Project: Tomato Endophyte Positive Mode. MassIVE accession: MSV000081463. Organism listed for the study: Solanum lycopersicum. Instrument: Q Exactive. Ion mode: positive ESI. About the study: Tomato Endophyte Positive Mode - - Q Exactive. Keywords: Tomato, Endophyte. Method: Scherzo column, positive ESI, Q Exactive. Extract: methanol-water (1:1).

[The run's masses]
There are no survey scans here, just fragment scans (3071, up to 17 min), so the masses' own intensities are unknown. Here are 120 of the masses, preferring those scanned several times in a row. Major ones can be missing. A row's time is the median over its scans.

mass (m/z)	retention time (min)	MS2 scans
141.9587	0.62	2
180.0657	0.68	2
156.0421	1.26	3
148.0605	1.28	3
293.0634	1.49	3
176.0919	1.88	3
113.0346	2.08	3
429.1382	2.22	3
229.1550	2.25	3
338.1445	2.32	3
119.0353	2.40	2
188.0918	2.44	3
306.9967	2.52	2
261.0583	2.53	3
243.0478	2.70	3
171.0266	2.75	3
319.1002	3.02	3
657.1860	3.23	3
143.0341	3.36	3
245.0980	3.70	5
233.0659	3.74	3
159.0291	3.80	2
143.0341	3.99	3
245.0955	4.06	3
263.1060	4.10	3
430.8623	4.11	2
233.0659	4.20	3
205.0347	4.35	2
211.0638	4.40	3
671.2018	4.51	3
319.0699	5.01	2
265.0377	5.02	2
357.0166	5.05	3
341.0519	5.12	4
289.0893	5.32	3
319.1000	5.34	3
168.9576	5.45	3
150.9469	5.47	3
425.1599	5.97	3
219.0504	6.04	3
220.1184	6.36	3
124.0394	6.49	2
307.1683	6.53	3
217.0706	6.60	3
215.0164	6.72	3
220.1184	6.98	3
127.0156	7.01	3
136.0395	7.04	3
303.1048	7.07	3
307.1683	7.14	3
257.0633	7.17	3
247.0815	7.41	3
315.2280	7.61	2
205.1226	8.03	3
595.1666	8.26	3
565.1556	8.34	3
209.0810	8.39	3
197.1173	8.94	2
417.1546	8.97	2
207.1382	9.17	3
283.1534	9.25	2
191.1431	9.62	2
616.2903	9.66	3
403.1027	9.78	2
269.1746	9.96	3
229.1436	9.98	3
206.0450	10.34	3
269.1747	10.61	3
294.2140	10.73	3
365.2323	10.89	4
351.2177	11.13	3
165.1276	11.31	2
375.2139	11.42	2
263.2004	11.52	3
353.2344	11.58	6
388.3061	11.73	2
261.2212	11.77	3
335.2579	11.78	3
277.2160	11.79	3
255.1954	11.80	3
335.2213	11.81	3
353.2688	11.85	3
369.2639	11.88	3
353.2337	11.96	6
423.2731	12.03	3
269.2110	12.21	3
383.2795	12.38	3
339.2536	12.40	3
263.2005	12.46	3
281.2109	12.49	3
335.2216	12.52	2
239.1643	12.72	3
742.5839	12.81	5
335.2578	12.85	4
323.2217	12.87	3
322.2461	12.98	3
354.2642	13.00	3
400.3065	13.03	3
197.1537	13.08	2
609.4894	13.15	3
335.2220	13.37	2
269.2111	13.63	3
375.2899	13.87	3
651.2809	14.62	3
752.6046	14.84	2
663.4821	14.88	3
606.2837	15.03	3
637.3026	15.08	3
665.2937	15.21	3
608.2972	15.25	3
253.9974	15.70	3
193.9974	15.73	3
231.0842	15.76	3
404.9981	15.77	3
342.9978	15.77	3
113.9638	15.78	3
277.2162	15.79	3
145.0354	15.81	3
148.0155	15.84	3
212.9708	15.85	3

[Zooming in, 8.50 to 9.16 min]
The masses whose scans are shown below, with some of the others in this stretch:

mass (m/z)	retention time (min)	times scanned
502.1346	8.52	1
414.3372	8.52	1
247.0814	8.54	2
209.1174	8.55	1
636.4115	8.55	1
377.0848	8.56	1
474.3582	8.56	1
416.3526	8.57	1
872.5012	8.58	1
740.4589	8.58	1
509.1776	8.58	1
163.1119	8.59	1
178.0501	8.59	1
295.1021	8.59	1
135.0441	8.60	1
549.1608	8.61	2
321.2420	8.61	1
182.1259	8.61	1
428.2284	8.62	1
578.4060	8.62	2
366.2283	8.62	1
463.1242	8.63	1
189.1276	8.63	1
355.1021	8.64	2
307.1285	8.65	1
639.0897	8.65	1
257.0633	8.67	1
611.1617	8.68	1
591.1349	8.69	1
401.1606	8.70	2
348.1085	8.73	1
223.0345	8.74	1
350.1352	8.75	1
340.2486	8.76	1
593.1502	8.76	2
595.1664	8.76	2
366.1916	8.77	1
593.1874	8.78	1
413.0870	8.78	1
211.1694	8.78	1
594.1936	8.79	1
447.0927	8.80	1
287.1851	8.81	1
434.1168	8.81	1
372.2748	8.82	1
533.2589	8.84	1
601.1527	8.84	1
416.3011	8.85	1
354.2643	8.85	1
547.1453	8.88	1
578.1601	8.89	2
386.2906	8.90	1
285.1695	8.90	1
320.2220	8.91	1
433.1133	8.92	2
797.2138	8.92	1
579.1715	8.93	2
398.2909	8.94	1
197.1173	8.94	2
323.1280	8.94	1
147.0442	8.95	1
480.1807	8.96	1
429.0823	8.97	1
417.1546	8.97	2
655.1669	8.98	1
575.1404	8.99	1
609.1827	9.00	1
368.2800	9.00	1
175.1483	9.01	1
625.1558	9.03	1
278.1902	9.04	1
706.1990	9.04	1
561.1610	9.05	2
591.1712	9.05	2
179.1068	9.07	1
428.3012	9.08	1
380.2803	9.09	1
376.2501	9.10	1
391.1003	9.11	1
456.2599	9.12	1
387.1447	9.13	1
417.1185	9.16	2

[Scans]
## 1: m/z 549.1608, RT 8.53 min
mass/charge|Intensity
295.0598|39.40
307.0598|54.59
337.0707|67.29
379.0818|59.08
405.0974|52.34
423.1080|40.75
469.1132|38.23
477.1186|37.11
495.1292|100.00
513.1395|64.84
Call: Level 3: related to the [M+H]+ ion of Isoviolanthin, CC1OC(c2c(O)c(C3OC(CO)C(O)C(O)C3O)c3oc(-c4ccc(O)cc4)cc(=O)c3c2O)C(O)C(O)C1O, with -CH2O (-30.0106 Da). So [M+H]+ of C26H28O13. The scaffold is a hypothesis.
Fragment ions: m/z 513.1395 C26H25O11+ (loss of 2 H2O); m/z 495.1292 C26H23O10+ (loss of 3 H2O); m/z 477.1186 C26H21O9+; m/z 469.1132 C24H21O10+; m/z 423.1080 C23H19O8+; m/z 405.0974 C23H17O7+; m/z 337.0707 C19H13O6+; m/z 307.0598 C18H11O5+; m/z 295.0598 C17H11O5+

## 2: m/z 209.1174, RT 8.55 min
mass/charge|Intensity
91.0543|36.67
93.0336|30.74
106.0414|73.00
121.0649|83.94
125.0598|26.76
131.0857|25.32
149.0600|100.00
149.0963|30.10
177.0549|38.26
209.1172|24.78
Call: Composition C12H17O3+; not identified further. Possibly formed in the source.
Fragment ions: m/z 209.1172 C12H17O3+ (precursor); m/z 149.0963 C10H13O+ (loss of C2H4O2); m/z 149.0600 C9H9O2+ (loss of C3H8O); m/z 131.0857 C10H11+ (loss of C2H6O3); m/z 125.0598 C7H9O2+ (loss of C5H8O); m/z 121.0649 C8H9O+ (loss of C4H8O2); m/z 106.0414 C7H6O+•; m/z 93.0336 C6H5O+; m/z 91.0543 C7H7+

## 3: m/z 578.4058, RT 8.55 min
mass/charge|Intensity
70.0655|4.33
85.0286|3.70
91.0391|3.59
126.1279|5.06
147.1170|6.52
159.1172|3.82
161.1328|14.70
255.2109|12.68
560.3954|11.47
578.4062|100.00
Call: Composition C33H56NO7+; not identified further. Likely class: Steroids and steroid derivatives.
Fragment ions: m/z 578.4062 C33H56NO7+ (precursor); m/z 560.3954 C33H54NO6+ (loss of H2O); m/z 255.2109 C19H27+; m/z 161.1328 C12H17+; m/z 159.1172 C12H15+; m/z 147.1170 C11H15+; m/z 126.1279 C8H16N+; m/z 91.0391 C3H7O3+; m/z 85.0286 C4H5O2+; m/z 70.0655 C4H8N+

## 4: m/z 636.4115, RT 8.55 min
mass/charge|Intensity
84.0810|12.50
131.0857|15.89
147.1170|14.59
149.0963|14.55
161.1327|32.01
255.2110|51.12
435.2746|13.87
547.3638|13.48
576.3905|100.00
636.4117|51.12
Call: C35H58NO9+; most likely C35H57NO9 as [M+H]+. No structure assigned. Likely class: Steroids and steroid derivatives.
Fragment ions: m/z 636.4117 C35H58NO9+ (precursor); m/z 576.3905 C33H54NO7+ (loss of C2H4O2); m/z 547.3638 C32H51O7+ (loss of C3H7NO2); m/z 435.2746 C25H39O6+; m/z 255.2110 C19H27+; m/z 161.1327 C12H17+; m/z 149.0963 C10H13O+; m/z 147.1170 C11H15+; m/z 131.0857 C10H11+; m/z 84.0810 C5H10N+
Candidates for C35H57NO9 [M+H]+, with the chance of each: CC(=O)OC1CC(C)CNC12OC1CC3C4CCC5CC(OC6OC(CO)C(O)C(O)C6O)CCC5(C)C4CCC3(C)C1C2C (in silico): 18%; none of these: 82%

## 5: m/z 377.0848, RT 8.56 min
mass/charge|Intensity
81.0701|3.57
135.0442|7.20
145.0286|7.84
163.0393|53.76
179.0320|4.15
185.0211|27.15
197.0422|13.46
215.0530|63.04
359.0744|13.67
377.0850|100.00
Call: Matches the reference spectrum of Chlorogenic Acid. Formula C16H18O9, ion [M+Na]+, structure O=C(C=Cc1ccc(O)c(O)c1)OC1CC(O)(C(=O)O)CC(O)C1O. Belongs to Organic oxygen compounds / Organooxygen compounds.
Fragment ions: m/z 377.0850 C16H18NaO9+ (precursor); m/z 359.0744 C16H16NaO8+ (loss of H2O); m/z 215.0530 C7H12NaO6+; m/z 197.0422 C7H10NaO5+; m/z 185.0211 C9H6NaO3+; m/z 179.0320 C7H8NaO4+; m/z 163.0393 C9H7O3+ caffeoyl acylium

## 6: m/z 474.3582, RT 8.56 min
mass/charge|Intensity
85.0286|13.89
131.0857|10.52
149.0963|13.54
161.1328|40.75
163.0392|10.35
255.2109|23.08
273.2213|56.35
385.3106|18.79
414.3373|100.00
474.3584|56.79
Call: Composition C29H48NO4+; not identified further. Likely class: Steroids and steroid derivatives.
Fragment ions: m/z 474.3584 C29H48NO4+ (precursor); m/z 414.3373 C27H44NO2+ (loss of C2H4O2); m/z 385.3106 C26H41O2+ (loss of C3H7NO2); m/z 273.2213 C19H29O+; m/z 255.2109 C19H27+; m/z 163.0392 C9H7O3+; m/z 161.1328 C12H17+; m/z 149.0963 C10H13O+; m/z 131.0857 C10H11+; m/z 85.0286 C4H5O2+

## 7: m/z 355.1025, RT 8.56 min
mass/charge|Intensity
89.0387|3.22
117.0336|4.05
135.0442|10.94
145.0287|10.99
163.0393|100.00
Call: Elutes with scan 5, and the two masses fit one molecule, C16H18O9, as [M+Na]+ there and [M+H]+ here. Chlorogenic Acid, C16H18O9, [M+H]+, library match (level 2). SMILES OC1C(O)CC(O)(C(=O)O)CC1OC(=O)C=Cc1ccc(O)c(O)c1 Alternative with the same formula: Cryptochlorogenic acid (O=C(C=Cc1ccc(O)c(O)c1)OC1C(O)CC(O)(C(=O)O)CC1O). Compound class: Organic oxygen compounds / Organooxygen compounds.
Fragment ions: m/z 163.0393 C9H7O3+; m/z 145.0287 C9H5O2+; m/z 135.0442 C8H7O2+; m/z 117.0336 C8H5O+; m/z 89.0387 C7H5+

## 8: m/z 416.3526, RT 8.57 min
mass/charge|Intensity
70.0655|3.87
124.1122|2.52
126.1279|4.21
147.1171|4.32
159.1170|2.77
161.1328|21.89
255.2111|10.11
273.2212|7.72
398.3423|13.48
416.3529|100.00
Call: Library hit: Tomatidine; C27H45NO2; [M+H]+; CC1CCC2(NC1)OC1CC3C4CCC5CC(O)CCC5(C)C4CCC3(C)C1C2C.
Fragment ions: m/z 416.3529 C27H46NO2+ (precursor); m/z 398.3423 C27H44NO+ (loss of H2O); m/z 273.2212 C19H29O+; m/z 255.2111 C19H27+; m/z 161.1328 C12H17+; m/z 159.1170 C12H15+; m/z 147.1171 C11H15+; m/z 126.1279 C8H16N+; m/z 124.1122 C8H14N+; m/z 70.0655 C4H8N+

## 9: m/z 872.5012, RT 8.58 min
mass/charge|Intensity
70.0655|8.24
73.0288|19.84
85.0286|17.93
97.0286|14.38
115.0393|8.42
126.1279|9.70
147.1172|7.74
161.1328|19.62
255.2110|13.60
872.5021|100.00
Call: C44H74NO16+; most likely C44H73NO16 as [M+H]+. No structure assigned.
Fragment ions: m/z 872.5021 C44H74NO16+ (precursor); m/z 255.2110 C19H27+; m/z 161.1328 C12H17+; m/z 147.1172 C11H15+; m/z 126.1279 C8H16N+; m/z 115.0393 C5H7O3+; m/z 97.0286 C5H5O2+; m/z 85.0286 C4H5O2+; m/z 73.0288 C3H5O2+; m/z 70.0655 C4H8N+
Candidates for C44H73NO16 [M+H]+, with the chance of each: CC1CCC2(NC1)OC1CC3C4CCC5CC(OC6OC(CO)C(OC7OC(CO)C(O)C(OC8OCC(O)C(O)C8O)C7O)C(O)C6O)CCC5(C)C4CCC3(C)C1C2C: 9%; CC1CCC2(NC1)OC1CC3C4CCC5CC(OC6OC(CO)C(OC7OC(CO)C(O)C(O)C7OC7OCC(O)C(O)C7O)C(O)C6O)CCC5(C)C4CCC3(C)C1C2C: 5%; CC1CCC2(NC1)OC1CC3C4CCC5CC(OC6OC(CO)C(O)C(OC7OCC(O)C(O)C7O)C6OC6OC(CO)C(O)C(O)C6O)CCC5(C)C4CCC3(C)C1C2C (in silico): 3%; none of these: 83%

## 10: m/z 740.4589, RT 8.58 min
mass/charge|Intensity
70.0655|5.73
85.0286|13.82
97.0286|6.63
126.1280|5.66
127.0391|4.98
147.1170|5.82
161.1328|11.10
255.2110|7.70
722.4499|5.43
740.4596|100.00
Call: C39H66NO12+; most likely C39H65NO12 as [M+H]+. No structure assigned. Likely class: Steroids and steroid derivatives.
Fragment ions: m/z 740.4596 C39H66NO12+ (precursor); m/z 722.4499 C39H64NO11+ (loss of H2O); m/z 255.2110 C19H27+; m/z 161.1328 C12H17+; m/z 147.1170 C11H15+; m/z 127.0391 C6H7O3+; m/z 126.1280 C8H16N+; m/z 97.0286 C5H5O2+; m/z 85.0286 C4H5O2+; m/z 70.0655 C4H8N+

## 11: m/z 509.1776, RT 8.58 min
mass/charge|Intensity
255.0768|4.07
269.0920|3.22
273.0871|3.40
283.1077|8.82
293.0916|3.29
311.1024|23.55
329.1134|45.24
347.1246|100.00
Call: C23H29N2O11+; most likely C23H28N2O11 as [M+H]+. No structure assigned.
Fragment ions: m/z 347.1246 C17H19N2O6+; m/z 329.1134 C17H17N2O5+; m/z 311.1024 C17H15N2O4+; m/z 283.1077 C16H15N2O3+; m/z 255.0768 C14H11N2O3+

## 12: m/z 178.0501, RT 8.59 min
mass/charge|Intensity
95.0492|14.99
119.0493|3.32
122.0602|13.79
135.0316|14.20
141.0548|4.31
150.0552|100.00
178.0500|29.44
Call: C9H8NO3+; most likely C9H7NO3 as [M+H]+. No structure assigned.
Fragment ions: m/z 178.0500 C9H8NO3+ (precursor); m/z 150.0552 C8H8NO2+ (loss of CO); m/z 135.0316 C7H5NO2+•; m/z 122.0602 C7H8NO+ (loss of C2O2); m/z 95.0492 C6H7O+ (loss of C3HNO2)
Candidates for C9H7NO3 [M+H]+, with the chance of each: 5-Methoxyisatin, COc1ccc2c(c1)C(=O)C(=O)N2: 18%; none of these: 82%

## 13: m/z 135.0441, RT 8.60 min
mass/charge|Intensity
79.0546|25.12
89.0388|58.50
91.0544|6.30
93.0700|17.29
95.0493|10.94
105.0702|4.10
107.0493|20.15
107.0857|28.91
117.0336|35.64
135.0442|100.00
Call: C8H7O2+; most likely C8H6O2 as [M+H]+. No structure assigned.
Fragment ions: m/z 135.0442 C8H7O2+ (precursor); m/z 117.0336 C8H5O+ (loss of H2O); m/z 107.0493 C7H7O+ (loss of CO); m/z 91.0544 C7H7+ (loss of CO2); m/z 89.0388 C7H5+ (loss of CH2O2); m/z 79.0546 C6H7+ (loss of C2O2)
Candidates for C8H6O2 [M+H]+, with the chance of each: Phthalide, O=C1OCc2ccccc21: 5%; cycloocta-2,5,7-triene-1,4-dione, O=c1ccccc(=O)cc1: 5%; 4H-1-benzofuran-2-one, O=C1C=C2CC=CC=C2O1: 4%; Phthalaldehyde, O=Cc1ccccc1C=O: 3%; none of these: 83%

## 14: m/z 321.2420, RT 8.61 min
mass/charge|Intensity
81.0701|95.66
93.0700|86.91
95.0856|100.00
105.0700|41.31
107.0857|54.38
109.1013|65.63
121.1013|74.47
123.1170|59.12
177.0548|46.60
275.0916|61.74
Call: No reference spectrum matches. Formula: undetermined. Fragments with one fitting formula: 123.1170 C9H15+, 109.1013 C8H13+, 107.0857 C8H11+, 105.0700 C8H9+, 95.0856 C7H11+, 93.0700 C7H9+, 81.0701 C6H9+.

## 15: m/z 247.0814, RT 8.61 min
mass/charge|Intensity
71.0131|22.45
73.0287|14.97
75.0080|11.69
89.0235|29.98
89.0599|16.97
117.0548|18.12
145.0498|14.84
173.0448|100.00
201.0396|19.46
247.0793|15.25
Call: C10H15O7+; most likely C10H14O7 as [M+H]+. No structure assigned.
Fragment ions: m/z 247.0793 C10H15O7+ (precursor); m/z 201.0396 C8H9O6+ (loss of C2H6O); m/z 173.0448 C7H9O5+ (loss of C3H6O2); m/z 145.0498 C6H9O4+; m/z 117.0548 C5H9O3+; m/z 89.0599 C4H9O2+; m/z 89.0235 C3H5O3+; m/z 75.0080 C2H3O3+; m/z 73.0287 C3H5O2+; m/z 71.0131 C3H3O2+
Candidates for C10H14O7 [M+H]+, with the chance of each: diethyl 5-oxo-1,4-dioxane-2,3-dicarboxylate, CCOC(=O)C1OCC(=O)OC1C(=O)OCC: 13%; none of these: 87%

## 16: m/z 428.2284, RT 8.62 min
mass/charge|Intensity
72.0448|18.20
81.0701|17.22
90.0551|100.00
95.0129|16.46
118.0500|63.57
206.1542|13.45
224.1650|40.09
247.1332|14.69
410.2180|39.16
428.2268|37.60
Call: Ion formula probably C21H34NO8+.
Fragment ions: m/z 428.2268 C21H34NO8+ (precursor); m/z 410.2180 C21H32NO7+ (loss of H2O); m/z 247.1332 C15H19O3+; m/z 224.1650 C13H22NO2+; m/z 206.1542 C13H20NO+; m/z 118.0500 C4H8NO3+; m/z 95.0129 C5H3O2+; m/z 90.0551 C3H8NO2+; m/z 81.0701 C6H9+; m/z 72.0448 C3H6NO+

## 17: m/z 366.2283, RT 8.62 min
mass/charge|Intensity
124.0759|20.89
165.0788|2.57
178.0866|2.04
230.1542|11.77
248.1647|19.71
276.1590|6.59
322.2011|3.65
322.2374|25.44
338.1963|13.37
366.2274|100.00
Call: Best formula C20H31NO5 as [M+H]+; not identified further.
Fragment ions: m/z 366.2274 C20H32NO5+ (precursor); m/z 338.1963 C18H28NO5+ (loss of C2H4); m/z 322.2374 C19H32NO3+ (loss of CO2); m/z 322.2011 C18H28NO4+ (loss of C2H4O); m/z 276.1590 C16H22NO3+ (loss of C4H10O2); m/z 248.1647 C15H22NO2+; m/z 230.1542 C15H20NO+; m/z 178.0866 C10H12NO2+; m/z 165.0788 C9H11NO2+•; m/z 124.0759 C7H10NO+

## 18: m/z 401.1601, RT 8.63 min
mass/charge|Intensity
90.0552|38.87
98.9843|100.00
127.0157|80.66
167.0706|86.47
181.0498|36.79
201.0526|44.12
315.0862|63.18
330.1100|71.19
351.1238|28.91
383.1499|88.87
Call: Ion formula probably C22H25O7+.
Fragment ions: m/z 383.1499 C22H23O6+ (loss of H2O); m/z 351.1238 C21H19O5+; m/z 330.1100 C18H18O6+•; m/z 315.0862 C17H15O6+ (loss of C5H10O); m/z 181.0498 C9H9O4+; m/z 167.0706 C9H11O3+

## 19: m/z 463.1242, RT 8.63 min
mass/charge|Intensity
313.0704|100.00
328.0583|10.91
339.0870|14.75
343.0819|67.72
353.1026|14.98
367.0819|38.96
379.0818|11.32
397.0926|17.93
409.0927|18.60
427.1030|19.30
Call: C22H22O11, seen as [M+H]+. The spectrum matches Isoscoparin, COc1cc(-c2cc(=O)c3c(O)c(C4OC(CO)C(O)C(O)C4O)c(O)cc3o2)ccc1O (MSI level 2).
Fragment ions: m/z 427.1030 C22H19O9+ (loss of 2 H2O); m/z 409.0927 C22H17O8+ (loss of 3 H2O); m/z 397.0926 C21H17O8+; m/z 379.0818 C21H15O7+; m/z 367.0819 C20H15O7+; m/z 353.1026 C20H17O6+; m/z 343.0819 C18H15O7+; m/z 339.0870 C19H15O6+; m/z 328.0583 C17H12O7+•; m/z 313.0704 C17H13O6+

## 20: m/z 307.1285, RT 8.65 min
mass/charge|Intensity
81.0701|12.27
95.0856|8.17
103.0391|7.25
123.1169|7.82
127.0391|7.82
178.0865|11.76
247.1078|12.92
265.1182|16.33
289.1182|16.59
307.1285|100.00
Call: Ion formula probably C15H19N2O5+.
Fragment ions: m/z 307.1285 C15H19N2O5+ (precursor); m/z 289.1182 C15H17N2O4+ (loss of H2O); m/z 265.1182 C13H17N2O4+ (loss of C2H2O); m/z 247.1078 C13H15N2O3+ (loss of C2H4O2); m/z 178.0865 C10H12NO2+; m/z 127.0391 C6H7O3+; m/z 123.1169 C9H15+; m/z 103.0391 C4H7O3+; m/z 95.0856 C7H11+; m/z 81.0701 C6H9+

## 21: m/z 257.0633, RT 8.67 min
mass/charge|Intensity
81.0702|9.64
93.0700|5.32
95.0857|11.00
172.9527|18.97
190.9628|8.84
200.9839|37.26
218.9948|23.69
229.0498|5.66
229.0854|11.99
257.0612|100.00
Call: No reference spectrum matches. Formula: undetermined. Fragments with one fitting formula: 93.0700 C7H9+.

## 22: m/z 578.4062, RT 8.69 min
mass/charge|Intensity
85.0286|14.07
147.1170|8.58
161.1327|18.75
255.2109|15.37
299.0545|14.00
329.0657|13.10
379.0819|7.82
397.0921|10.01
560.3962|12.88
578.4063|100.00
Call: Ion formula probably C33H56NO7+.

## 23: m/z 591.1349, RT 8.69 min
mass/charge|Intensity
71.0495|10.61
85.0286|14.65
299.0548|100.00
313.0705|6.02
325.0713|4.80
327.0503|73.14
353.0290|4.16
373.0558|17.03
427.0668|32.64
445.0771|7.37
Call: C27H27O15+; most likely C27H26O15 as [M+H]+. No structure assigned.
Fragment ions: m/z 445.0771 C21H17O11+; m/z 427.0668 C21H15O10+; m/z 373.0558 C18H13O9+; m/z 327.0503 C17H11O7+; m/z 325.0713 C18H13O6+; m/z 313.0705 C17H13O6+; m/z 299.0548 C16H11O6+; m/z 85.0286 C4H5O2+; m/z 71.0495 C4H7O+

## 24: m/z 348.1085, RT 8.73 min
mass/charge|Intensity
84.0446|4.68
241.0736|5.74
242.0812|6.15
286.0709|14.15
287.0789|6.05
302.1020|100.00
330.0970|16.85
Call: Ion formula probably C17H18NO7+. Another ion of the same compound would help confirm this.
Fragment ions: m/z 330.0970 C17H16NO6+ (loss of H2O); m/z 302.1020 C16H16NO5+ (loss of CH2O2); m/z 286.0709 C15H12NO5+ (loss of C2H6O2); m/z 242.0812 C14H12NO3+; m/z 84.0446 C4H6NO+

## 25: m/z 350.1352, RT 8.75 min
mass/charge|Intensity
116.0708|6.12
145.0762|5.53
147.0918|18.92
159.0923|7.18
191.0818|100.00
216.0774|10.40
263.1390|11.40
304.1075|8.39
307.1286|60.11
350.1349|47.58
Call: C16H20N3O6+; most likely C16H19N3O6 as [M+H]+. No structure assigned.
Fragment ions: m/z 350.1349 C16H20N3O6+ (precursor); m/z 307.1286 C15H19N2O5+ (loss of HNCO); m/z 263.1390 C14H19N2O3+ (loss of C2HNO3); m/z 216.0774 C11H10N3O2+; m/z 191.0818 C10H11N2O2+; m/z 159.0923 C10H11N2+; m/z 147.0918 C9H11N2+; m/z 145.0762 C9H9N2+; m/z 116.0708 C5H10NO2+

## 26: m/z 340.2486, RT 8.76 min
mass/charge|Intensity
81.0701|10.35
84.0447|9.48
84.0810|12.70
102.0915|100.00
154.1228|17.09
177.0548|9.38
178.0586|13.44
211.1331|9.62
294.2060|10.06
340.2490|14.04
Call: Composition C19H34NO4+; not identified further.
Fragment ions: m/z 340.2490 C19H34NO4+ (precursor); m/z 294.2060 C17H28NO3+ (loss of C2H6O); m/z 211.1331 C12H19O3+; m/z 177.0548 C10H9O3+; m/z 154.1228 C9H16NO+; m/z 102.0915 C5H12NO+; m/z 84.0810 C5H10N+; m/z 84.0447 C4H6NO+; m/z 81.0701 C6H9+

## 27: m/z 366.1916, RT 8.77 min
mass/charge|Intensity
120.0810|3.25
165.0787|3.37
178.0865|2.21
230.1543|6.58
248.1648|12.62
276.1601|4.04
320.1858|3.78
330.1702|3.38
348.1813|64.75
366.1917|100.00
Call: Composition C19H28NO6+; not identified further.
Fragment ions: m/z 366.1917 C19H28NO6+ (precursor); m/z 348.1813 C19H26NO5+ (loss of H2O); m/z 330.1702 C19H24NO4+ (loss of 2 H2O); m/z 320.1858 C18H26NO4+ (loss of CH2O2); m/z 276.1601 C16H22NO3+ (loss of C3H6O3); m/z 248.1648 C15H22NO2+; m/z 230.1543 C15H20NO+; m/z 120.0810 C8H10N+

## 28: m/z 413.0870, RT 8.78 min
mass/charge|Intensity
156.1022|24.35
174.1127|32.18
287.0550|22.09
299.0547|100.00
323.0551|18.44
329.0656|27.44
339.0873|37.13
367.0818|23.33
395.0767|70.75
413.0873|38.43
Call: Composition C21H17O9+; not identified further. Possibly formed in the source.
Fragment ions: m/z 413.0873 C21H17O9+ (precursor); m/z 395.0767 C21H15O8+ (loss of H2O); m/z 367.0818 C20H15O7+ (loss of CH2O2); m/z 339.0873 C19H15O6+ (loss of C2H2O3); m/z 329.0656 C17H13O7+ (loss of C4H4O2); m/z 323.0551 C18H11O6+ (loss of C3H6O3); m/z 299.0547 C16H11O6+; m/z 287.0550 C15H11O6+

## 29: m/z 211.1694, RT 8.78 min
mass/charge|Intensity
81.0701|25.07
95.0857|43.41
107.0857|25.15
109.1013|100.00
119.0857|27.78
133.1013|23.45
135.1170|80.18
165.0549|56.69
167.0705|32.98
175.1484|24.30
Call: C13H23O2+; most likely C13H22O2 as [M+H]+. No structure assigned.
Fragment ions: m/z 175.1484 C13H19+ (loss of 2 H2O); m/z 135.1170 C10H15+ (loss of C3H8O2); m/z 133.1013 C10H13+; m/z 109.1013 C8H13+; m/z 107.0857 C8H11+; m/z 95.0857 C7H11+; m/z 81.0701 C6H9+

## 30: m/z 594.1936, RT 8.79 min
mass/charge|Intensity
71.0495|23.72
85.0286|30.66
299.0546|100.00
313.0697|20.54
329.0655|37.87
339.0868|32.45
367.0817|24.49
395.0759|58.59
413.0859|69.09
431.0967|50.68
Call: Ion formula probably C28H33O14+. What was isolated is the M+1 isotope of that ion.

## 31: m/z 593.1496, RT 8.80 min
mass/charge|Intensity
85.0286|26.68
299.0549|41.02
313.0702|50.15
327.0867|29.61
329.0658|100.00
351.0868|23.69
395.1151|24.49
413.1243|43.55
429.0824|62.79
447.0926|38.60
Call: C27H29O15+; most likely C27H28O15 as [M+H]+. No structure assigned. Likely class: Flavonoids. A better scan would help confirm this.
Fragment ions: m/z 447.0926 C21H19O11+; m/z 429.0824 C21H17O10+; m/z 413.1243 C22H21O8+; m/z 395.1151 C22H19O7+; m/z 351.0868 C20H15O6+; m/z 329.0658 C17H13O7+; m/z 327.0867 C18H15O6+; m/z 313.0702 C17H13O6+; m/z 299.0549 C16H11O6+; m/z 85.0286 C4H5O2+

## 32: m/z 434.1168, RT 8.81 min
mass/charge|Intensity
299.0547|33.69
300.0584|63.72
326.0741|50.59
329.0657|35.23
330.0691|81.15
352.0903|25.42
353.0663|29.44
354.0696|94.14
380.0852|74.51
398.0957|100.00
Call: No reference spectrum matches. Tentative formulas, best first: C17H19F3N3O7+, score 0.09. Neutral losses: 2 H2O to 398.0957, 3 H2O to 380.0852.

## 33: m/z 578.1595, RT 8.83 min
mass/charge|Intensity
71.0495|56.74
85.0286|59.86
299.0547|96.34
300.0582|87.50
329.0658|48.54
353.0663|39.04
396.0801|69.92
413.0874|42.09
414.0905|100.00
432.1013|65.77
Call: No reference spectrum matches. Tentative formulas, best first: C29H28N3O8S+, score 0.11. Neutral losses: C6H10O4 to 432.1013. Fragments with one fitting formula: 85.0286 C4H5O2+, 71.0495 C4H7O+.

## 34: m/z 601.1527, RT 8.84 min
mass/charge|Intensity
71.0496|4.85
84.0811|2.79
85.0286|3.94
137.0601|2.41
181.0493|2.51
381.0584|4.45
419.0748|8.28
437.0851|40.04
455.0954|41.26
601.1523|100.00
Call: C27H30NaO14+; most likely C27H30O14 as [M+Na]+. No structure assigned.
Fragment ions: m/z 601.1523 C27H30NaO14+ (precursor); m/z 455.0954 C21H20NaO10+; m/z 437.0851 C21H18NaO9+; m/z 419.0748 C21H16NaO8+; m/z 381.0584 C18H14NaO8+; m/z 181.0493 C9H9O4+; m/z 137.0601 C8H9O2+; m/z 85.0286 C4H5O2+; m/z 71.0496 C4H7O+
Candidates for C27H30O14 [M+Na]+, with the chance of each: Isovitexin 7-O-rhamnoside, CC1OC(Oc2cc3oc(-c4ccc(O)cc4)cc(=O)c3c(O)c2C2OC(CO)C(O)C(O)C2O)C(O)C(O)C1O: 6%; isovitexin 2''-O-rhamnoside, CC1OC(OC2C(c3c(O)cc4oc(-c5ccc(O)cc5)cc(=O)c4c3O)OC(CO)C(O)C2O)C(O)C(O)C1O: 4%; none of these: 90%

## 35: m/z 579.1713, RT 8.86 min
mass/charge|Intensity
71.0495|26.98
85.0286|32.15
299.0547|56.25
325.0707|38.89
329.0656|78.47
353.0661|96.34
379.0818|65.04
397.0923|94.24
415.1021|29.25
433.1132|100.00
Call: [M+H]+ of C27H30O14; a weak lead is CC1OC(OC2C(c3c(O)cc4oc(-c5ccc(O)c(O)c5)cc(=O)c4c3O)OC(C)C(O)C2O)C(O)C(O)C1O or something close to it. Likely class: Flavonoids.
Fragment ions: m/z 433.1132 C21H21O10+; m/z 415.1021 C21H19O9+; m/z 397.0923 C21H17O8+; m/z 353.0661 C19H13O7+; m/z 329.0656 C17H13O7+; m/z 325.0707 C18H13O6+; m/z 299.0547 C16H11O6+; m/z 85.0286 C4H5O2+; m/z 71.0495 C4H7O+
Candidates for C27H30O14 [M+H]+, with the chance of each: CC1OC(OC2C(c3c(O)cc4oc(-c5ccc(O)c(O)c5)cc(=O)c4c3O)OC(C)C(O)C2O)C(O)C(O)C1O: 24%; none of these: 76%

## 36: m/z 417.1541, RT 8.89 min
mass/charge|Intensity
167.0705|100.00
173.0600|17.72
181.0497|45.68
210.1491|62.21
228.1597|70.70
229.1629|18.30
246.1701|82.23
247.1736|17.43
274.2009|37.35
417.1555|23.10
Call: C22H25O8+; most likely C22H24O8 as [M+H]+. No structure assigned. Much of the strong signal is not assigned to this ion.

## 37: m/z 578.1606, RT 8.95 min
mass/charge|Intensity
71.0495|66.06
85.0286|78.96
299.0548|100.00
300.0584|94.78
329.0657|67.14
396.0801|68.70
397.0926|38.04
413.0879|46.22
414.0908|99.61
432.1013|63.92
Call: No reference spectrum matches. Formula: undetermined. Neutral losses: C6H10O4 to 432.1013. Fragments with one fitting formula: 85.0286 C4H5O2+, 71.0495 C4H7O+.

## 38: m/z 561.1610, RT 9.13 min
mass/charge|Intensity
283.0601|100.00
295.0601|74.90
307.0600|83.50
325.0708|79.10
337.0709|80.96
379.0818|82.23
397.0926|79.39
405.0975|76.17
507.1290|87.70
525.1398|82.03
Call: Likely cassiaoccidentalin A, CC1OC(c2c(O)cc3oc(-c4ccc(O)cc4)cc(=O)c3c2O)C(OC2OC(C)C(O)C(O)C2O)C(=O)C1O or a close isomer (C27H28O13, [M+H]+). Likely class: Flavonoids.
Fragment ions: m/z 525.1398 C27H25O11+ (loss of 2 H2O); m/z 507.1290 C27H23O10+ (loss of 3 H2O); m/z 397.0926 C21H17O8+; m/z 379.0818 C21H15O7+; m/z 337.0709 C19H13O6+; m/z 325.0708 C18H13O6+; m/z 307.0600 C18H11O5+; m/z 295.0601 C17H11O5+; m/z 283.0601 C16H11O5+

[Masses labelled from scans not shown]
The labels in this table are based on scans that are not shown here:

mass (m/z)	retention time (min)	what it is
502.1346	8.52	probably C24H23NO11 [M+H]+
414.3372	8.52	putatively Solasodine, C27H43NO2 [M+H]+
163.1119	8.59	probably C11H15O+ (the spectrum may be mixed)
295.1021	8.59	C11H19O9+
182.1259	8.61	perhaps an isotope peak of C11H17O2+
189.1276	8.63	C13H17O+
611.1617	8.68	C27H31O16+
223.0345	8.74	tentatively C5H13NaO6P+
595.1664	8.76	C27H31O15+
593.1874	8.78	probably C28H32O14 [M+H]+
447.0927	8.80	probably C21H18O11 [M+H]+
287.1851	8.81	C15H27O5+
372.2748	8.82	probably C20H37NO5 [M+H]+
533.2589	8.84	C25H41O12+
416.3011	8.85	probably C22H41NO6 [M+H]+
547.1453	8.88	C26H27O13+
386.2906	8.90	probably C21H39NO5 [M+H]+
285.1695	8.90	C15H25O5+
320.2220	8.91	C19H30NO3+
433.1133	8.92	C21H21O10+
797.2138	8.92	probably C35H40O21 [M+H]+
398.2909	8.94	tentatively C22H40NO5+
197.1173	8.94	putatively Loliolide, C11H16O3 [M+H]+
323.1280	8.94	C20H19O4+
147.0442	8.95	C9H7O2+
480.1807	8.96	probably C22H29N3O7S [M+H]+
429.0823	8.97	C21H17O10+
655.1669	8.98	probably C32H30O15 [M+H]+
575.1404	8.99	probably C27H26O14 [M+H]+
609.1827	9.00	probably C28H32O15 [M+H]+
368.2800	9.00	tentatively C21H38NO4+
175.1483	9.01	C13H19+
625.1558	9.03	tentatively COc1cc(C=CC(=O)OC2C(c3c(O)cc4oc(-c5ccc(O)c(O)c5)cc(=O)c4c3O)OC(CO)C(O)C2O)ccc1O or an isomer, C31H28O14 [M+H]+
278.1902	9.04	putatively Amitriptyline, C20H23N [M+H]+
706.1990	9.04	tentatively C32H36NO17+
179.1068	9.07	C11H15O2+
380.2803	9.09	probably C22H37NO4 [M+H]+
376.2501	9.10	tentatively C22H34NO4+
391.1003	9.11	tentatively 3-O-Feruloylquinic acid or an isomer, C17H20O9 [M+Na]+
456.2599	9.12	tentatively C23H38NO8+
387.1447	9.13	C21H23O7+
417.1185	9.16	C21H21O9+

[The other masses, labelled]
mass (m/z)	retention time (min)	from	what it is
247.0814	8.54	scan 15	probably C10H14O7 [M+H]+
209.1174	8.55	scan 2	C12H17O3+
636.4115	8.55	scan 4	probably C35H57NO9 [M+H]+
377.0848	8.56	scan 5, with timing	probably [M+Na]+ of the molecule that gives 355.1021 (putatively Chlorogenic Acid or an isomer)
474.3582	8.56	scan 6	C29H48NO4+
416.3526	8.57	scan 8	putatively Tomatidine, C27H45NO2 [M+H]+
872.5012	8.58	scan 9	probably C44H73NO16 [M+H]+
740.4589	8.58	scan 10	probably C39H65NO12 [M+H]+
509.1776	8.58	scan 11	probably C23H28N2O11 [M+H]+
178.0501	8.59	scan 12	probably C9H7NO3 [M+H]+
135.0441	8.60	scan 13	probably C8H6O2 [M+H]+
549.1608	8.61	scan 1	probably C26H28O13 [M+H]+
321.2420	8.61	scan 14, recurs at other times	no label (perhaps background, or a peak's tail)
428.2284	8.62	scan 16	tentatively C21H34NO8+
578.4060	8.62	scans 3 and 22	C33H56NO7+
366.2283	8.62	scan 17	probably C20H31NO5 [M+H]+
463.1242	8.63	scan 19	putatively Isoscoparin, C22H22O11 [M+H]+
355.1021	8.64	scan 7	putatively Chlorogenic Acid or an isomer, C16H18O9 [M+H]+
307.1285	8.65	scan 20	tentatively C15H19N2O5+
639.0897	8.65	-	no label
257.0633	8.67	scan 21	no label
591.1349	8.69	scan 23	probably C27H26O15 [M+H]+
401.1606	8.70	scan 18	tentatively C22H25O7+
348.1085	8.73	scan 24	tentatively C17H18NO7+
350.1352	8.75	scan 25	probably C16H19N3O6 [M+H]+
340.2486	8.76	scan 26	C19H34NO4+
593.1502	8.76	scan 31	probably C27H28O15 [M+H]+
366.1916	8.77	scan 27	C19H28NO6+
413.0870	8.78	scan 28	C21H17O9+
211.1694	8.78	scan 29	probably C13H22O2 [M+H]+
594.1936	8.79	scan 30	perhaps an isotope peak of C28H33O14+
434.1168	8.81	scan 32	no label
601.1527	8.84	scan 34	probably C27H30O14 [M+Na]+
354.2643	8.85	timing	probably [M+H-H2O]+ of the molecule that gives 372.2748 (C20H37NO5)
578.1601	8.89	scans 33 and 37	no label
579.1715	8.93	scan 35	tentatively CC1OC(OC2C(c3c(O)cc4oc(-c5ccc(O)c(O)c5)cc(=O)c4c3O)OC(C)C(O)C2O)C(O)C(O)C1O or an isomer, C27H30O14 [M+H]+
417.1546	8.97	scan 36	probably C22H24O8 [M+H]+ (the spectrum may be mixed)
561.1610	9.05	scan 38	likely cassiaoccidentalin A or an isomer, C27H28O13 [M+H]+
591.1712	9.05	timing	probably [M+H-H2O]+ of the molecule that gives 609.1827 (C28H32O15)
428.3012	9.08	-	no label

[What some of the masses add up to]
- At 8.64 min, 2 masses probably come from one molecule, putatively Chlorogenic Acid or an isomer (C16H18O9): 355.1021 [M+H]+ and 377.0848 [M+Na]+.
- At 8.82 min, 2 masses probably come from one molecule, C20H37NO5: 372.2748 [M+H]+ and 354.2643 [M+H-H2O]+.
- At 9.00 min, 2 masses probably come from one molecule, C28H32O15: 609.1827 [M+H]+ and 591.1712 [M+H-H2O]+.